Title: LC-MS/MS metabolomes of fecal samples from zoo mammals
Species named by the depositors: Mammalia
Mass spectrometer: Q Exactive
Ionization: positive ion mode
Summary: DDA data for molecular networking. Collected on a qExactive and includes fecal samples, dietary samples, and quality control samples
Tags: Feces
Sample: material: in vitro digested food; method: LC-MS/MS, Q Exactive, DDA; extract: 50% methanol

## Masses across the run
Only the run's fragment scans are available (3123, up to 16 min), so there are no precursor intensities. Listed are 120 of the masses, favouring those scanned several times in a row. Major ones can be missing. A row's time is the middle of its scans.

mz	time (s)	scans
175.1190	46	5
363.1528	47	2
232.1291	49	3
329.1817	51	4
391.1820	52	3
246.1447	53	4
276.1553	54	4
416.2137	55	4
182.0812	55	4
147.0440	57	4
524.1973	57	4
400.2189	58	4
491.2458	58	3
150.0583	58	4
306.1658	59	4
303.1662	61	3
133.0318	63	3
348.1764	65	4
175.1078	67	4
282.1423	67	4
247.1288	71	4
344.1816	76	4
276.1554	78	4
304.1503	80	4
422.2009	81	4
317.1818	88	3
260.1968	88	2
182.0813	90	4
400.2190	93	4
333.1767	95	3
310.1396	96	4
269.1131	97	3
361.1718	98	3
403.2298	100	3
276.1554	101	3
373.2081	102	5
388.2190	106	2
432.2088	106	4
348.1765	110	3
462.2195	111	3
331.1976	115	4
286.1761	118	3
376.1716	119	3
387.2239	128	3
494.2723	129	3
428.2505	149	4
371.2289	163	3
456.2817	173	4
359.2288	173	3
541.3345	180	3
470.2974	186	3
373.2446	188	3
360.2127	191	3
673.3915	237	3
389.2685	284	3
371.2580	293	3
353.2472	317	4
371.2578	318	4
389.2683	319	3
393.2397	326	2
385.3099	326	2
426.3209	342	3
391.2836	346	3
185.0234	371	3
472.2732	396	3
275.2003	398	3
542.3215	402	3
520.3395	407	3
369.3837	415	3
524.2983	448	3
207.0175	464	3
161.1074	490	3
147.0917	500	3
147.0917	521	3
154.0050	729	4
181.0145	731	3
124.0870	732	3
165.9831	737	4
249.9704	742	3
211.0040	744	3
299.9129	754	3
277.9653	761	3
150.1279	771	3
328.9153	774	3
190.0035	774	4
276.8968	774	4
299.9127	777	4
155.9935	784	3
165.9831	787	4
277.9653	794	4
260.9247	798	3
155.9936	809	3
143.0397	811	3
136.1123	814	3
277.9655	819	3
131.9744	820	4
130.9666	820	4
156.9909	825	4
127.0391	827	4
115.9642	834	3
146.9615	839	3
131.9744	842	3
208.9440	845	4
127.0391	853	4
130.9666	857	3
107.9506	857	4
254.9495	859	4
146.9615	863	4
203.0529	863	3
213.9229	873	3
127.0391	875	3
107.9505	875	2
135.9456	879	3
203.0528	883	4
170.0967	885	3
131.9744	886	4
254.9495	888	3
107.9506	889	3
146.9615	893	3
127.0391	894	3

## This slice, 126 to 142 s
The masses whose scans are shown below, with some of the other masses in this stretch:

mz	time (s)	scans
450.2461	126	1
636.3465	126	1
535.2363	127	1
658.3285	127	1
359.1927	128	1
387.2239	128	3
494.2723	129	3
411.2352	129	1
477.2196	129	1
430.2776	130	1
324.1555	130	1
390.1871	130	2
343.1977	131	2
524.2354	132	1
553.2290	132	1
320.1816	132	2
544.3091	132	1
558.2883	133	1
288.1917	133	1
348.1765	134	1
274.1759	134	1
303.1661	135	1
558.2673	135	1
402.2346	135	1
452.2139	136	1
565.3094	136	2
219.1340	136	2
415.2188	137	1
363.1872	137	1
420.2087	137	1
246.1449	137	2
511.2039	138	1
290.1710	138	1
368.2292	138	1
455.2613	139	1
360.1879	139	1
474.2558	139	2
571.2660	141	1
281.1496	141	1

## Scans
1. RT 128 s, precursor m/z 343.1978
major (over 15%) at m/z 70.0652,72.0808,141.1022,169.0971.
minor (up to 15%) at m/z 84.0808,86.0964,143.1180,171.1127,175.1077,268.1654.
C15H27N4O5+; most likely C15H26N4O5 as [M+H]+. No structure assigned.
Fragment ions:
70.0652: C4H8N+
72.0808: C4H10N+
84.0808: C5H10N+
86.0964: C5H12N+
141.1022: C7H13N2O+
143.1180: C7H15N2O+
169.0971: C8H13N2O2+ (loss of C7H14N2O3)
171.1127: C8H15N2O2+ (loss of C7H12N2O3)
175.1077: C7H15N2O3+ (loss of C8H12N2O2)
268.1654: C13H22N3O3+ (loss of C2H5NO2)
Structure candidates for C15H26N4O5 [M+H]+, most likely first:
CC(NC(=O)C1CCCN1)C(=O)NC(C(=O)NCC(=O)O)C(C)C (in silico), p=0.21
not listed, p=0.79

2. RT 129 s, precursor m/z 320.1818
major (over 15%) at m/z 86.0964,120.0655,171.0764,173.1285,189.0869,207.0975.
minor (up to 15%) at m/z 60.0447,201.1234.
C13H26N3O6+; most likely C13H25N3O6 as [M+H]+. No structure assigned. Likely class: Polypeptides.
Fragment ions:
60.0447: C2H6NO+
86.0964: C5H12N+
120.0655: C4H10NO3+
171.0764: C7H11N2O3+ (loss of C6H15NO3)
173.1285: C8H17N2O2+ (loss of C5H9NO4)
189.0869: C7H13N2O4+ (loss of C6H13NO2)
201.1234: C9H17N2O3+ (loss of C4H9NO3)
207.0975: C7H15N2O5+ (loss of C6H11NO)
Structure candidates for C13H25N3O6 [M+H]+, most likely first:
Leu-Ser-Thr, CC(C)CC(N)C(=O)NC(CO)C(=O)NC(C(=O)O)C(C)O, p=0.21
Ile-Ser-Thr, CCC(C)C(N)C(=O)NC(CO)C(=O)NC(C(=O)O)C(C)O, p=0.04
not listed, p=0.75

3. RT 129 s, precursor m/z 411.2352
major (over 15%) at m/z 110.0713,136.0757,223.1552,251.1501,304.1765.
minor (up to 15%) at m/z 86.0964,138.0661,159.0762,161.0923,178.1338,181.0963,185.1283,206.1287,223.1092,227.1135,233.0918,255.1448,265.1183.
Ion formula probably C18H31N6O5+. Likely class: Polypeptides.
Fragment ions:
86.0964: C5H12N+
110.0713: C5H8N3+
136.0757: C8H10NO+
138.0661: C6H8N3O+
159.0762: C6H11N2O3+
161.0923: C6H13N2O3+
178.1338: C10H16N3+
181.0963: C9H13N2O2+
185.1283: C9H17N2O2+
206.1287: C11H16N3O+
223.1552: C11H19N4O+ (loss of C7H12N2O4)
227.1135: C9H15N4O3+ (loss of C9H16N2O2)
233.0918: C12H13N2O3+ (loss of C6H18N4O2)
251.1501: C12H19N4O2+ (loss of C6H12N2O3)
255.1448: C11H19N4O3+ (loss of C7H12N2O2)
265.1183: C13H17N2O4+ (loss of C5H14N4O)
304.1765: C15H22N5O2+ (loss of C3H9NO3)

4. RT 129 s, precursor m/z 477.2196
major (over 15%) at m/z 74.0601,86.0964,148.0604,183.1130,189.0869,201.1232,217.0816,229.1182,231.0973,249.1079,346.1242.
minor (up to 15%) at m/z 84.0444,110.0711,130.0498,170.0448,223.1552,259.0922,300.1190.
C19H33N4O10+; most likely C19H32N4O10 as [M+H]+. No structure assigned. Likely class: Polypeptides.
Fragment ions:
74.0601: C3H8NO+
84.0444: C4H6NO+
86.0964: C5H12N+
110.0711: C5H8N3+
130.0498: C5H8NO3+
148.0604: C5H10NO4+
170.0448: C7H8NO4+
183.1130: C9H15N2O2+
189.0869: C7H13N2O4+
201.1232: C9H17N2O3+
217.0816: C8H13N2O5+
223.1552: C11H19N4O+
229.1182: C10H17N2O4+
231.0973: C9H15N2O5+
249.1079: C9H17N2O6+
259.0922: C10H15N2O6+
300.1190: C12H18N3O6+ (loss of C7H15NO4)
346.1242: C13H20N3O8+ (loss of C6H13NO2)
Structure candidates for C19H32N4O10 [M+H]+, most likely first:
CC(C)CC(N)C(=O)NC(CC(=O)O)C(=O)NC(C(=O)NC(CCC(=O)O)C(=O)O)C(C)O (in silico), p=0.15
not listed, p=0.85

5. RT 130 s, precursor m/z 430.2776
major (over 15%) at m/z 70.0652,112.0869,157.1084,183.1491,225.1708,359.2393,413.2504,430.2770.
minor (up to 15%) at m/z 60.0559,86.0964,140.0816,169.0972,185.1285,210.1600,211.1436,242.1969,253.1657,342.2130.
Ion formula probably C18H36N7O5+.
Fragment ions:
70.0652: C4H8N+
86.0964: C5H12N+
112.0869: C5H10N3+
140.0816: C6H10N3O+
157.1084: C6H13N4O+
169.0972: C8H13N2O2+
183.1491: C10H19N2O+
185.1285: C9H17N2O2+
210.1600: C11H20N3O+
211.1436: C11H19N2O2+
225.1708: C11H21N4O+
242.1969: C11H24N5O+ (loss of C7H12N2O4)
253.1657: C12H21N4O2+ (loss of C6H15N3O3)
342.2130: C15H28N5O4+ (loss of C3H8N2O)
359.2393: C15H31N6O4+ (loss of C3H5NO)
413.2504: C18H33N6O5+ (loss of NH3)
430.2770: C18H36N7O5+ precursor

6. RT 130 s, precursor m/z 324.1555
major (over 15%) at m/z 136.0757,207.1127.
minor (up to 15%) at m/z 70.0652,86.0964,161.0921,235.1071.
C15H22N3O5+; most likely C15H21N3O5 as [M+H]+. No structure assigned.
Fragment ions:
70.0652: C4H8N+
86.0964: C5H12N+
136.0757: C8H10NO+ (loss of C7H12N2O4)
161.0921: C6H13N2O3+ (loss of C9H9NO2)
207.1127: C11H15N2O2+ (loss of C4H7NO3)
235.1071: C12H15N2O3+ (loss of C3H7NO2)
Structure candidates for C15H21N3O5 [M+H]+, most likely first:
Ala-Tyr-Ala, CC(N)C(=O)NC(Cc1ccc(O)cc1)C(=O)NC(C)C(=O)O, p=0.17
Tyr-Ala-Ala, CC(NC(=O)C(C)NC(=O)C(N)Cc1ccc(O)cc1)C(=O)O, p=0.08
not listed, p=0.75

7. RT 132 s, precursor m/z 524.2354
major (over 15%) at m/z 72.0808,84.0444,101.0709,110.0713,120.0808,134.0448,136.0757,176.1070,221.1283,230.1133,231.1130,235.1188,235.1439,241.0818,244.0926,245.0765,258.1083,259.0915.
Ion formula probably C23H34N5O9+.
Fragment ions:
72.0808: C4H10N+
84.0444: C4H6NO+
101.0709: C4H9N2O+
110.0713: C5H8N3+
120.0808: C8H10N+
134.0448: C4H8NO4+
136.0757: C8H10NO+
176.1070: C11H14NO+
221.1283: C12H17N2O2+
230.1133: C9H16N3O4+
231.1130: C13H15N2O2+
235.1188: C11H15N4O2+
235.1439: C13H19N2O2+
241.0818: C10H13N2O5+
244.0926: C9H14N3O5+
245.0765: C9H13N2O6+
258.1083: C10H16N3O5+

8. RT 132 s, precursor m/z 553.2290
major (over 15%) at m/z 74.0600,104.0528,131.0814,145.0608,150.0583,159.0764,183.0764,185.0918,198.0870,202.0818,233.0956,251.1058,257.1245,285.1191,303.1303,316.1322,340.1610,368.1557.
C20H37N6O10S+; most likely C20H36N6O10S as [M+H]+. No structure assigned. A better scan would help confirm this.
Fragment ions:
74.0600: C3H8NO+
104.0528: C4H10NS+
131.0814: C5H11N2O2+
145.0608: C5H9N2O3+
150.0583: C5H12NO2S+
159.0764: C6H11N2O3+
183.0764: C8H11N2O3+
185.0918: C8H13N2O3+
198.0870: C8H12N3O3+
202.0818: C7H12N3O4+
257.1245: C10H17N4O4+
285.1191: C11H17N4O5+
303.1303: C11H19N4O6+
316.1322: C13H22N3O4S+

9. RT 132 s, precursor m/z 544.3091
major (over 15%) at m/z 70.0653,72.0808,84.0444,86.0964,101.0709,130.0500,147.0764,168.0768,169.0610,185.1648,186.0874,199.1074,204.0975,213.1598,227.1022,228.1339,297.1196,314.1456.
Fragments with one fitting formula: 169.0610 C7H9N2O3+, 168.0768 C7H10N3O2+, 147.0764 C5H11N2O3+, 130.0500 C5H8NO3+, 101.0709 C4H9N2O+, 86.0964 C5H12N+, 84.0444 C4H6NO+, 72.0808 C4H10N+, 70.0653 C4H8N+. Commonly read as 86.0964 (leucine or isoleucine immonium), 84.0444 (glutamate or glutamine fragment), 70.0653 (proline immonium), though other structures fit.

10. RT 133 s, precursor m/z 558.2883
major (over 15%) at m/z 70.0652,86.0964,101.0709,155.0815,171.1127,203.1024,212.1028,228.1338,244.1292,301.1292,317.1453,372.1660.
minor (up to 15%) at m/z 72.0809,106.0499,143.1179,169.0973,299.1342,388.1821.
Ion formula probably C23H40N7O9+. This spectrum alone may not be enough to confirm it.
Fragment ions:
70.0652: C4H8N+
72.0809: C4H10N+
86.0964: C5H12N+
101.0709: C4H9N2O+
106.0499: C3H8NO3+
143.1179: C7H15N2O+
155.0815: C7H11N2O2+
169.0973: C8H13N2O2+
171.1127: C8H15N2O2+
203.1024: C8H15N2O4+
212.1028: C9H14N3O3+
228.1338: C10H18N3O3+
244.1292: C10H18N3O4+
301.1292: C15H17N4O3+
317.1453: C12H21N4O6+
372.1660: C17H26NO8+ (loss of C6H14N6O)
388.1821: C15H26N5O7+ (loss of C8H14N2O2)

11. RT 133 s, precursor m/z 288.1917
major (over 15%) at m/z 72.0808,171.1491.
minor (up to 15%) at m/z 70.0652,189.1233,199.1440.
C13H26N3O4+; most likely C13H25N3O4 as [M+H]+. No structure assigned.
Fragment ions:
70.0652: C4H8N+
72.0808: C4H10N+
171.1491: C9H19N2O+ (loss of C4H7NO3)
189.1233: C8H17N2O3+ (loss of C5H9NO)
199.1440: C10H19N2O2+ (loss of C3H7NO2)
Structure candidates for C13H25N3O4 [M+H]+, most likely first:
Val-Val-Ala, CC(NC(=O)C(NC(=O)C(N)C(C)C)C(C)C)C(=O)O, p=0.27
Val-Ala-Val, CC(NC(=O)C(N)C(C)C)C(=O)NC(C(=O)O)C(C)C, p=0.07
not listed, p=0.66

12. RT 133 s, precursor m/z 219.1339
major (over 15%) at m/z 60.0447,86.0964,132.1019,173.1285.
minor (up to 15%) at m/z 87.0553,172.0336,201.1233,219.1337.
Neutral formula C9H18N2O4 ([M+H]+); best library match Serylleucine, SMILES CC(C)CC(NC(=O)C(N)CO)C(=O)O. Regioisomers cannot be ruled out by MS2.
Fragment ions:
60.0447: C2H6NO+ (loss of C7H13NO3)
86.0964: C5H12N+ (loss of C4H7NO4)
87.0553: C3H7N2O+ (loss of C6H12O3)
132.1019: C6H14NO2+ (loss of C3H5NO2)
173.1285: C8H17N2O2+ (loss of CH2O2)
201.1233: C9H17N2O3+ (loss of H2O)
219.1337: C9H19N2O4+ precursor

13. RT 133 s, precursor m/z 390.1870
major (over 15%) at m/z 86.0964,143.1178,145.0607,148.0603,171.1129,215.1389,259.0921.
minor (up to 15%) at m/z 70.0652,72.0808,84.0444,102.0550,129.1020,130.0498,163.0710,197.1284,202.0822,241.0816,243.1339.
Tentatively Leu-Glu-Glu, CC(C)CC(N)C(=O)NC(CCC(=O)O)C(=O)NC(CCC(=O)O)C(=O)O or a related isomer (C16H27N3O8, [M+H]+). Likely class: Polypeptides.
Fragment ions:
70.0652: C4H8N+
72.0808: C4H10N+
84.0444: C4H6NO+
86.0964: C5H12N+
102.0550: C4H8NO2+
129.1020: C6H13N2O+
130.0498: C5H8NO3+
143.1178: C7H15N2O+
145.0607: C5H9N2O3+
148.0603: C5H10NO4+
163.0710: C5H11N2O4+
171.1129: C8H15N2O2+
197.1284: C10H17N2O2+ (loss of C6H11NO6)
202.0822: C7H12N3O4+ (loss of C9H16O4)
215.1389: C10H19N2O3+ (loss of C6H9NO5)
241.0816: C10H13N2O5+ (loss of C6H15NO3)
243.1339: C11H19N2O4+ (loss of C5H9NO4)
259.0921: C10H15N2O6+ (loss of C6H13NO2)
Structure candidates for C16H27N3O8 [M+H]+, most likely first:
Leu-Glu-Glu, CC(C)CC(N)C(=O)NC(CCC(=O)O)C(=O)NC(CCC(=O)O)C(=O)O, p=0.40
Ile-Glu-Glu, CCC(C)C(N)C(=O)NC(CCC(=O)O)C(=O)NC(CCC(=O)O)C(=O)O, p=0.06
not listed, p=0.54

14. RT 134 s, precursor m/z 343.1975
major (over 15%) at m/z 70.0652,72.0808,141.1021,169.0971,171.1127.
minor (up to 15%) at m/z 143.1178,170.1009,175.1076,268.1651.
C15H27N4O5+; most likely C15H26N4O5 as [M+H]+. No structure assigned.
Fragment ions:
70.0652: C4H8N+
72.0808: C4H10N+
141.1021: C7H13N2O+
143.1178: C7H15N2O+
169.0971: C8H13N2O2+ (loss of C7H14N2O3)
171.1127: C8H15N2O2+ (loss of C7H12N2O3)
175.1076: C7H15N2O3+ (loss of C8H12N2O2)
268.1651: C13H22N3O3+ (loss of C2H5NO2)
Structure candidates for C15H26N4O5 [M+H]+, most likely first:
CC(NC(=O)C1CCCN1)C(=O)NC(C(=O)NCC(=O)O)C(C)C (in silico), p=0.21
not listed, p=0.79

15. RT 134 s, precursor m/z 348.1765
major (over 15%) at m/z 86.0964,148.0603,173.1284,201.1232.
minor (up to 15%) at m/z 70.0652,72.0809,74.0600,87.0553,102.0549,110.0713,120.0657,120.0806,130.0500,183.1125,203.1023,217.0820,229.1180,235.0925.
C14H26N3O7+; most likely C14H25N3O7 as [M+H]+. No structure assigned.
Fragment ions:
70.0652: C4H8N+
72.0809: C4H10N+
74.0600: C3H8NO+
86.0964: C5H12N+
87.0553: C3H7N2O+
102.0549: C4H8NO2+
110.0713: C5H8N3+
120.0657: C4H10NO3+
120.0806: C8H10N+
130.0500: C5H8NO3+
148.0603: C5H10NO4+
173.1284: C8H17N2O2+ (loss of C6H9NO5)
183.1125: C9H15N2O2+ (loss of C5H11NO5)
201.1232: C9H17N2O3+ (loss of C5H9NO4)
203.1023: C8H15N2O4+ (loss of C6H11NO3)
217.0820: C8H13N2O5+ (loss of C6H13NO2)
229.1180: C10H17N2O4+ (loss of C4H9NO3)
235.0925: C8H15N2O6+ (loss of C6H11NO)
Structure candidates for C14H25N3O7 [M+H]+, most likely first:
Leu-Ser-Glu, CC(C)CC(N)C(=O)NC(CO)C(=O)NC(CCC(=O)O)C(=O)O, p=0.17
not listed, p=0.83

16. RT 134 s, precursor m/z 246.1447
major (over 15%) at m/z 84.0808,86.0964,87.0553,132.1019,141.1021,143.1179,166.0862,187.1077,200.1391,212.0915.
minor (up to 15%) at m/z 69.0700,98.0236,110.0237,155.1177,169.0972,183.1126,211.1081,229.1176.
C10H20N3O4+; most likely C10H19N3O4 as [M+H]+. No structure assigned.
Fragment ions:
69.0700: C5H9+ (loss of C5H11N3O4)
84.0808: C5H10N+ (loss of C5H10N2O4)
86.0964: C5H12N+ (loss of C5H8N2O4)
87.0553: C3H7N2O+ (loss of C7H13NO3)
98.0236: C4H4NO2+ (loss of C6H16N2O2)
110.0237: C5H4NO2+
132.1019: C6H14NO2+ (loss of C4H6N2O2)
141.1021: C7H13N2O+ (loss of C3H7NO3)
143.1179: C7H15N2O+ (loss of C3H5NO3)
155.1177: C8H15N2O+ (loss of C2H5NO3)
166.0862: C9H12NO2+
169.0972: C8H13N2O2+ (loss of C2H7NO2)
183.1126: C9H15N2O2+ (loss of CH5NO2)
187.1077: C8H15N2O3+ (loss of C2H5NO)
200.1391: C9H18N3O2+ (loss of CH2O2)
211.1081: C10H15N2O3+ (loss of H2O + NH3)
229.1176: C10H17N2O4+ (loss of NH3)

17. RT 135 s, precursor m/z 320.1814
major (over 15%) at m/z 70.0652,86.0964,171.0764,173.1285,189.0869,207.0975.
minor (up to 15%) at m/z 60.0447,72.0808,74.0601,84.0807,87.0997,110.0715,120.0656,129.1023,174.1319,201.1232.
C13H26N3O6+; most likely C13H25N3O6 as [M+H]+. No structure assigned. Likely class: Polypeptides.
Fragment ions:
60.0447: C2H6NO+
70.0652: C4H8N+
72.0808: C4H10N+
74.0601: C3H8NO+
84.0807: C5H10N+
86.0964: C5H12N+
110.0715: C5H8N3+
120.0656: C4H10NO3+
129.1023: C6H13N2O+ (loss of C7H13NO5)
171.0764: C7H11N2O3+ (loss of C6H15NO3)
173.1285: C8H17N2O2+ (loss of C5H9NO4)
189.0869: C7H13N2O4+ (loss of C6H13NO2)
201.1232: C9H17N2O3+ (loss of C4H9NO3)
207.0975: C7H15N2O5+ (loss of C6H11NO)
Structure candidates for C13H25N3O6 [M+H]+, most likely first:
Leu-Ser-Thr, CC(C)CC(N)C(=O)NC(CO)C(=O)NC(C(=O)O)C(C)O, p=0.21
Ile-Ser-Thr, CCC(C)C(N)C(=O)NC(CO)C(=O)NC(C(=O)O)C(C)O, p=0.04
not listed, p=0.75

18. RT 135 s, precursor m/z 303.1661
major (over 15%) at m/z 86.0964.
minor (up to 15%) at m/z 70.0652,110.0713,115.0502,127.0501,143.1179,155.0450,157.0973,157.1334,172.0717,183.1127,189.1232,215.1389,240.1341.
C12H23N4O5+; most likely C12H22N4O5 as [M+H]+. No structure assigned.
Fragment ions:
70.0652: C4H8N+
86.0964: C5H12N+
110.0713: C5H8N3+ (loss of C7H15NO5)
115.0502: C4H7N2O2+ (loss of C8H16N2O3)
127.0501: C5H7N2O2+ (loss of C7H16N2O3)
143.1179: C7H15N2O+ (loss of C5H8N2O4)
155.0450: C6H7N2O3+ (loss of C6H16N2O2)
157.0973: C7H13N2O2+ (loss of C5H10N2O3)
157.1334: C8H17N2O+ (loss of C4H6N2O4)
172.0717: C6H10N3O3+ (loss of C6H13NO2)
183.1127: C9H15N2O2+ (loss of C3H8N2O3)
189.1232: C8H17N2O3+ (loss of C4H6N2O2)
215.1389: C10H19N2O3+ (loss of C2H4N2O2)
240.1341: C11H18N3O3+ (loss of CH5NO2)

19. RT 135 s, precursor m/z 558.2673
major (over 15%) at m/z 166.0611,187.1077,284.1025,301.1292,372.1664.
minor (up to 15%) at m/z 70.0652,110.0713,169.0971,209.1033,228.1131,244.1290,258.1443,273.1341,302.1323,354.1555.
Ion formula probably C26H36N7O7+.
Fragment ions:
70.0652: C4H8N+
110.0713: C5H8N3+
166.0611: C7H8N3O2+
169.0971: C8H13N2O2+
187.1077: C8H15N2O3+
209.1033: C9H13N4O2+
228.1131: C13H14N3O+
244.1290: C10H18N3O4+
258.1443: C11H20N3O4+
284.1025: C15H14N3O3+
301.1292: C15H17N4O3+
372.1664: C18H22N5O4+ (loss of C8H14N2O3)

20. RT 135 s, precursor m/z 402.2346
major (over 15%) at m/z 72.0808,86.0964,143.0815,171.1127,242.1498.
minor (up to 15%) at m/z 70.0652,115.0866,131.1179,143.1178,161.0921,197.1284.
C17H32N5O6+; most likely C17H31N5O6 as [M+H]+. No structure assigned.
Fragment ions:
70.0652: C4H8N+
72.0808: C4H10N+
86.0964: C5H12N+
115.0866: C5H11N2O+
131.1179: C6H15N2O+
143.0815: C6H11N2O2+
143.1178: C7H15N2O+
161.0921: C6H13N2O3+
171.1127: C8H15N2O2+
197.1284: C10H17N2O2+
242.1498: C11H20N3O3+ (loss of C6H12N2O3)
Structure candidates for C17H31N5O6 [M+H]+, most likely first:
CC(N)C(=O)NC(C)C(=O)NC(C(=O)NC(C)C(=O)NC(C)C(=O)O)C(C)C (in silico), p=0.10
CC(N)C(=O)NC(C(=O)NC(C)C(=O)NC(C)C(=O)NC(C)C(=O)O)C(C)C, p=0.07
not listed, p=0.83

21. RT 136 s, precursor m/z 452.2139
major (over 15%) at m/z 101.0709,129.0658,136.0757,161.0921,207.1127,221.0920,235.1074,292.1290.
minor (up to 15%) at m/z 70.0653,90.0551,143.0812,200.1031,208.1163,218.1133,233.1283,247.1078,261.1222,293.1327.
C20H30N5O7+; most likely C20H29N5O7 as [M+H]+. No structure assigned. Likely class: Polypeptides.
Fragment ions:
70.0653: C4H8N+
90.0551: C3H8NO2+
101.0709: C4H9N2O+
129.0658: C5H9N2O2+
136.0757: C8H10NO+
143.0812: C6H11N2O2+
161.0921: C6H13N2O3+
200.1031: C8H14N3O3+
207.1127: C11H15N2O2+
218.1133: C8H16N3O4+
221.0920: C11H13N2O3+
233.1283: C13H17N2O2+
235.1074: C12H15N2O3+
247.1078: C13H15N2O3+
292.1290: C14H18N3O4+ (loss of C6H12N2O3)
Structure candidates for C20H29N5O7 [M+H]+, most likely first:
CC(N)C(=O)NC(Cc1ccc(O)cc1)C(=O)NCC(=O)NC(C)C(=O)NC(C)C(=O)O (in silico), p=0.19
not listed, p=0.81

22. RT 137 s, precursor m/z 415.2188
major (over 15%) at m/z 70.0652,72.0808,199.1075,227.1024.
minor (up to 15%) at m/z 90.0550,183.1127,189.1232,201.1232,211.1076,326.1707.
C18H31N4O7+; most likely C18H30N4O7 as [M+H]+. No structure assigned.
Fragment ions:
70.0652: C4H8N+
72.0808: C4H10N+
90.0550: C3H8NO2+
183.1127: C9H15N2O2+
189.1232: C8H17N2O3+
199.1075: C9H15N2O3+
201.1232: C9H17N2O3+
211.1076: C10H15N2O3+
227.1024: C10H15N2O4+ (loss of C8H16N2O3)
326.1707: C15H24N3O5+ (loss of C3H7NO2)

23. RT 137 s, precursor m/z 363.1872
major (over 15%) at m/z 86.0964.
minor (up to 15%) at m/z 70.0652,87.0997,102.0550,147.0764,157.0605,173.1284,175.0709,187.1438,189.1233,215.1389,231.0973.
C14H27N4O7+; most likely C14H26N4O7 as [M+H]+. No structure assigned. Likely class: Polypeptides.
Fragment ions:
70.0652: C4H8N+
86.0964: C5H12N+
102.0550: C4H8NO2+
147.0764: C5H11N2O3+
157.0605: C6H9N2O3+
173.1284: C8H17N2O2+ (loss of C6H10N2O5)
175.0709: C6H11N2O4+ (loss of C8H16N2O3)
187.1438: C9H19N2O2+ (loss of C5H8N2O5)
189.1233: C8H17N2O3+ (loss of C6H10N2O4)
215.1389: C10H19N2O3+ (loss of C4H8N2O4)
231.0973: C9H15N2O5+ (loss of C5H12N2O2)
Structure candidates for C14H26N4O7 [M+H]+, most likely first:
CC(C)CC(NC(=O)C(CO)NC(=O)C(N)CO)C(=O)NCC(=O)O (in silico), p=0.17
not listed, p=0.83

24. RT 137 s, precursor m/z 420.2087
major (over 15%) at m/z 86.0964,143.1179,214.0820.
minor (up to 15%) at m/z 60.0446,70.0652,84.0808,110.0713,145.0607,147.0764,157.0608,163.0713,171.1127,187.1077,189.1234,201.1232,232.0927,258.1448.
C16H30N5O8+; most likely C16H29N5O8 as [M+H]+. No structure assigned. Likely class: Polypeptides.
Fragment ions:
60.0446: C2H6NO+
70.0652: C4H8N+
84.0808: C5H10N+
86.0964: C5H12N+
110.0713: C5H8N3+
143.1179: C7H15N2O+
145.0607: C5H9N2O3+
147.0764: C5H11N2O3+
157.0608: C6H9N2O3+
163.0713: C5H11N2O4+
171.1127: C8H15N2O2+
187.1077: C8H15N2O3+
189.1234: C8H17N2O3+
201.1232: C9H17N2O3+
214.0820: C8H12N3O4+
232.0927: C8H14N3O5+ (loss of C8H16N2O3)
258.1448: C11H20N3O4+ (loss of C5H10N2O4)
Structure candidates for C16H29N5O8 [M+H]+, most likely first:
CCC(C)C(NC(=O)CN)C(=O)NC(CO)C(=O)NC(CO)C(=O)NCC(=O)O, p=0.11
CC(C)CC(NC(=O)CNC(=O)C(CO)NC(=O)C(N)CO)C(=O)NCC(=O)O (in silico), p=0.05
CC(C)CC(NC(=O)CN)C(=O)NC(CO)C(=O)NCC(=O)NC(CO)C(=O)O, p=0.03
not listed, p=0.81

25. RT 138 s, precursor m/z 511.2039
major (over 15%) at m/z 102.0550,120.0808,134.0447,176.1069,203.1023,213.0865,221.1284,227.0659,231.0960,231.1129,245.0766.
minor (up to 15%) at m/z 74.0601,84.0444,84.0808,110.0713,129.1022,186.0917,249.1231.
Ion formula probably C22H31N4O10+.
Fragment ions:
74.0601: C3H8NO+
84.0444: C4H6NO+
84.0808: C5H10N+
102.0550: C4H8NO2+
110.0713: C5H8N3+
120.0808: C8H10N+
129.1022: C6H13N2O+
134.0447: C4H8NO4+
176.1069: C11H14NO+
186.0917: C12H12NO+
203.1023: C8H15N2O4+
213.0865: C9H13N2O4+
221.1284: C12H17N2O2+
227.0659: C9H11N2O5+
231.1129: C13H15N2O2+
245.0766: C9H13N2O6+
249.1231: C13H17N2O3+

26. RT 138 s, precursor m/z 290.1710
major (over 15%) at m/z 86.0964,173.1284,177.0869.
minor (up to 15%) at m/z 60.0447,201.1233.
C12H24N3O5+; most likely C12H23N3O5 as [M+H]+. No structure assigned.
Fragment ions:
60.0447: C2H6NO+
86.0964: C5H12N+
173.1284: C8H17N2O2+ (loss of C4H7NO3)
177.0869: C6H13N2O4+ (loss of C6H11NO)
201.1233: C9H17N2O3+ (loss of C3H7NO2)
Structure candidates for C12H23N3O5 [M+H]+, most likely first:
Ile-Ser-Ala, CCC(C)C(N)C(=O)NC(CO)C(=O)NC(C)C(=O)O, p=0.46
Leu-Ser-Ala, CC(C)CC(N)C(=O)NC(CO)C(=O)NC(C)C(=O)O, p=0.09
not listed, p=0.45

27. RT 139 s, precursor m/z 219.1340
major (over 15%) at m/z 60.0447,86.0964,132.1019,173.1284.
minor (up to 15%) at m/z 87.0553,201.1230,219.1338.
C9H18N2O4, seen as [M+H]+. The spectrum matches Serylleucine, N(C(=O)C(N)CO)C(CC(C)C)C(=O)O (MSI level 2). Isomers are not excluded.
Fragment ions:
60.0447: C2H6NO+ (loss of C7H13NO3)
86.0964: C5H12N+ (loss of C4H7NO4)
87.0553: C3H7N2O+ (loss of C6H12O3)
132.1019: C6H14NO2+ (loss of C3H5NO2)
173.1284: C8H17N2O2+ (loss of CH2O2)
201.1230: C9H17N2O3+ (loss of H2O)
219.1338: C9H19N2O4+ precursor

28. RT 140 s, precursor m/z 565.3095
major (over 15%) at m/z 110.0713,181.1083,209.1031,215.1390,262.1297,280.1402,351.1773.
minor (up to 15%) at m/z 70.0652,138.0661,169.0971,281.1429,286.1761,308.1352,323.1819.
C25H41N8O7+; most likely C25H40N8O7 as [M+H]+. No structure assigned.
Fragment ions:
70.0652: C4H8N+
110.0713: C5H8N3+
138.0661: C6H8N3O+
169.0971: C8H13N2O2+
181.1083: C8H13N4O+
209.1031: C9H13N4O2+
215.1390: C10H19N2O3+
262.1297: C12H16N5O2+
280.1402: C12H18N5O3+
286.1761: C13H24N3O4+
308.1352: C13H18N5O4+
351.1773: C15H23N6O4+

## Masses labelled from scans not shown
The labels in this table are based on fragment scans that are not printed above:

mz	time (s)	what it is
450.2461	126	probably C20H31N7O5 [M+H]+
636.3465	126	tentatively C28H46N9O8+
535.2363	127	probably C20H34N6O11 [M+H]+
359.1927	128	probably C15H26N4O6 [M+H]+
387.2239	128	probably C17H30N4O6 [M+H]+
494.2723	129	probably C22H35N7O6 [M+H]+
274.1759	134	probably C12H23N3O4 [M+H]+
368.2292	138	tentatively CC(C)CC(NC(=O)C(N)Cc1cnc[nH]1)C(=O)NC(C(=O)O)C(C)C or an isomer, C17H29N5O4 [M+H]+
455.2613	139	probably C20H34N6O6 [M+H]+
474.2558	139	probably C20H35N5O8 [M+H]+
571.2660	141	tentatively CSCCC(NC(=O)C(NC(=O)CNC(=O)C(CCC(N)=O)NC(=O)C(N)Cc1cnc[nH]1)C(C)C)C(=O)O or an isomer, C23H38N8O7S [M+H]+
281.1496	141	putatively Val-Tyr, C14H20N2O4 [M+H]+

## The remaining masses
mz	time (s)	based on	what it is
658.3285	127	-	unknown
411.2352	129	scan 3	tentatively C18H31N6O5+
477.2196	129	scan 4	probably C19H32N4O10 [M+H]+
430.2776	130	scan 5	tentatively C18H36N7O5+
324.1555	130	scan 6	probably C15H21N3O5 [M+H]+
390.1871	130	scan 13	tentatively Leu-Glu-Glu or an isomer, C16H27N3O8 [M+H]+
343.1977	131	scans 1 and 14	probably C15H26N4O5 [M+H]+
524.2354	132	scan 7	tentatively C23H34N5O9+
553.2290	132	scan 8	probably C20H36N6O10S [M+H]+
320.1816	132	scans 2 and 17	probably C13H25N3O6 [M+H]+
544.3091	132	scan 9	unknown
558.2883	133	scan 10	tentatively C23H40N7O9+
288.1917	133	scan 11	probably C13H25N3O4 [M+H]+
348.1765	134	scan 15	probably C14H25N3O7 [M+H]+
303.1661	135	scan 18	probably C12H22N4O5 [M+H]+
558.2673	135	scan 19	tentatively C26H36N7O7+
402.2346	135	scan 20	probably C17H31N5O6 [M+H]+
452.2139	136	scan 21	probably C20H29N5O7 [M+H]+
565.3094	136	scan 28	probably C25H40N8O7 [M+H]+
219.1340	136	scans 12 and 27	putatively Serylleucine or an isomer, C9H18N2O4 [M+H]+
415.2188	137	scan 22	probably C18H30N4O7 [M+H]+
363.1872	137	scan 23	probably C14H26N4O7 [M+H]+
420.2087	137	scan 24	probably C16H29N5O8 [M+H]+
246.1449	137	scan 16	probably C10H19N3O4 [M+H]+
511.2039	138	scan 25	tentatively C22H31N4O10+
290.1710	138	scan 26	probably C12H23N3O5 [M+H]+
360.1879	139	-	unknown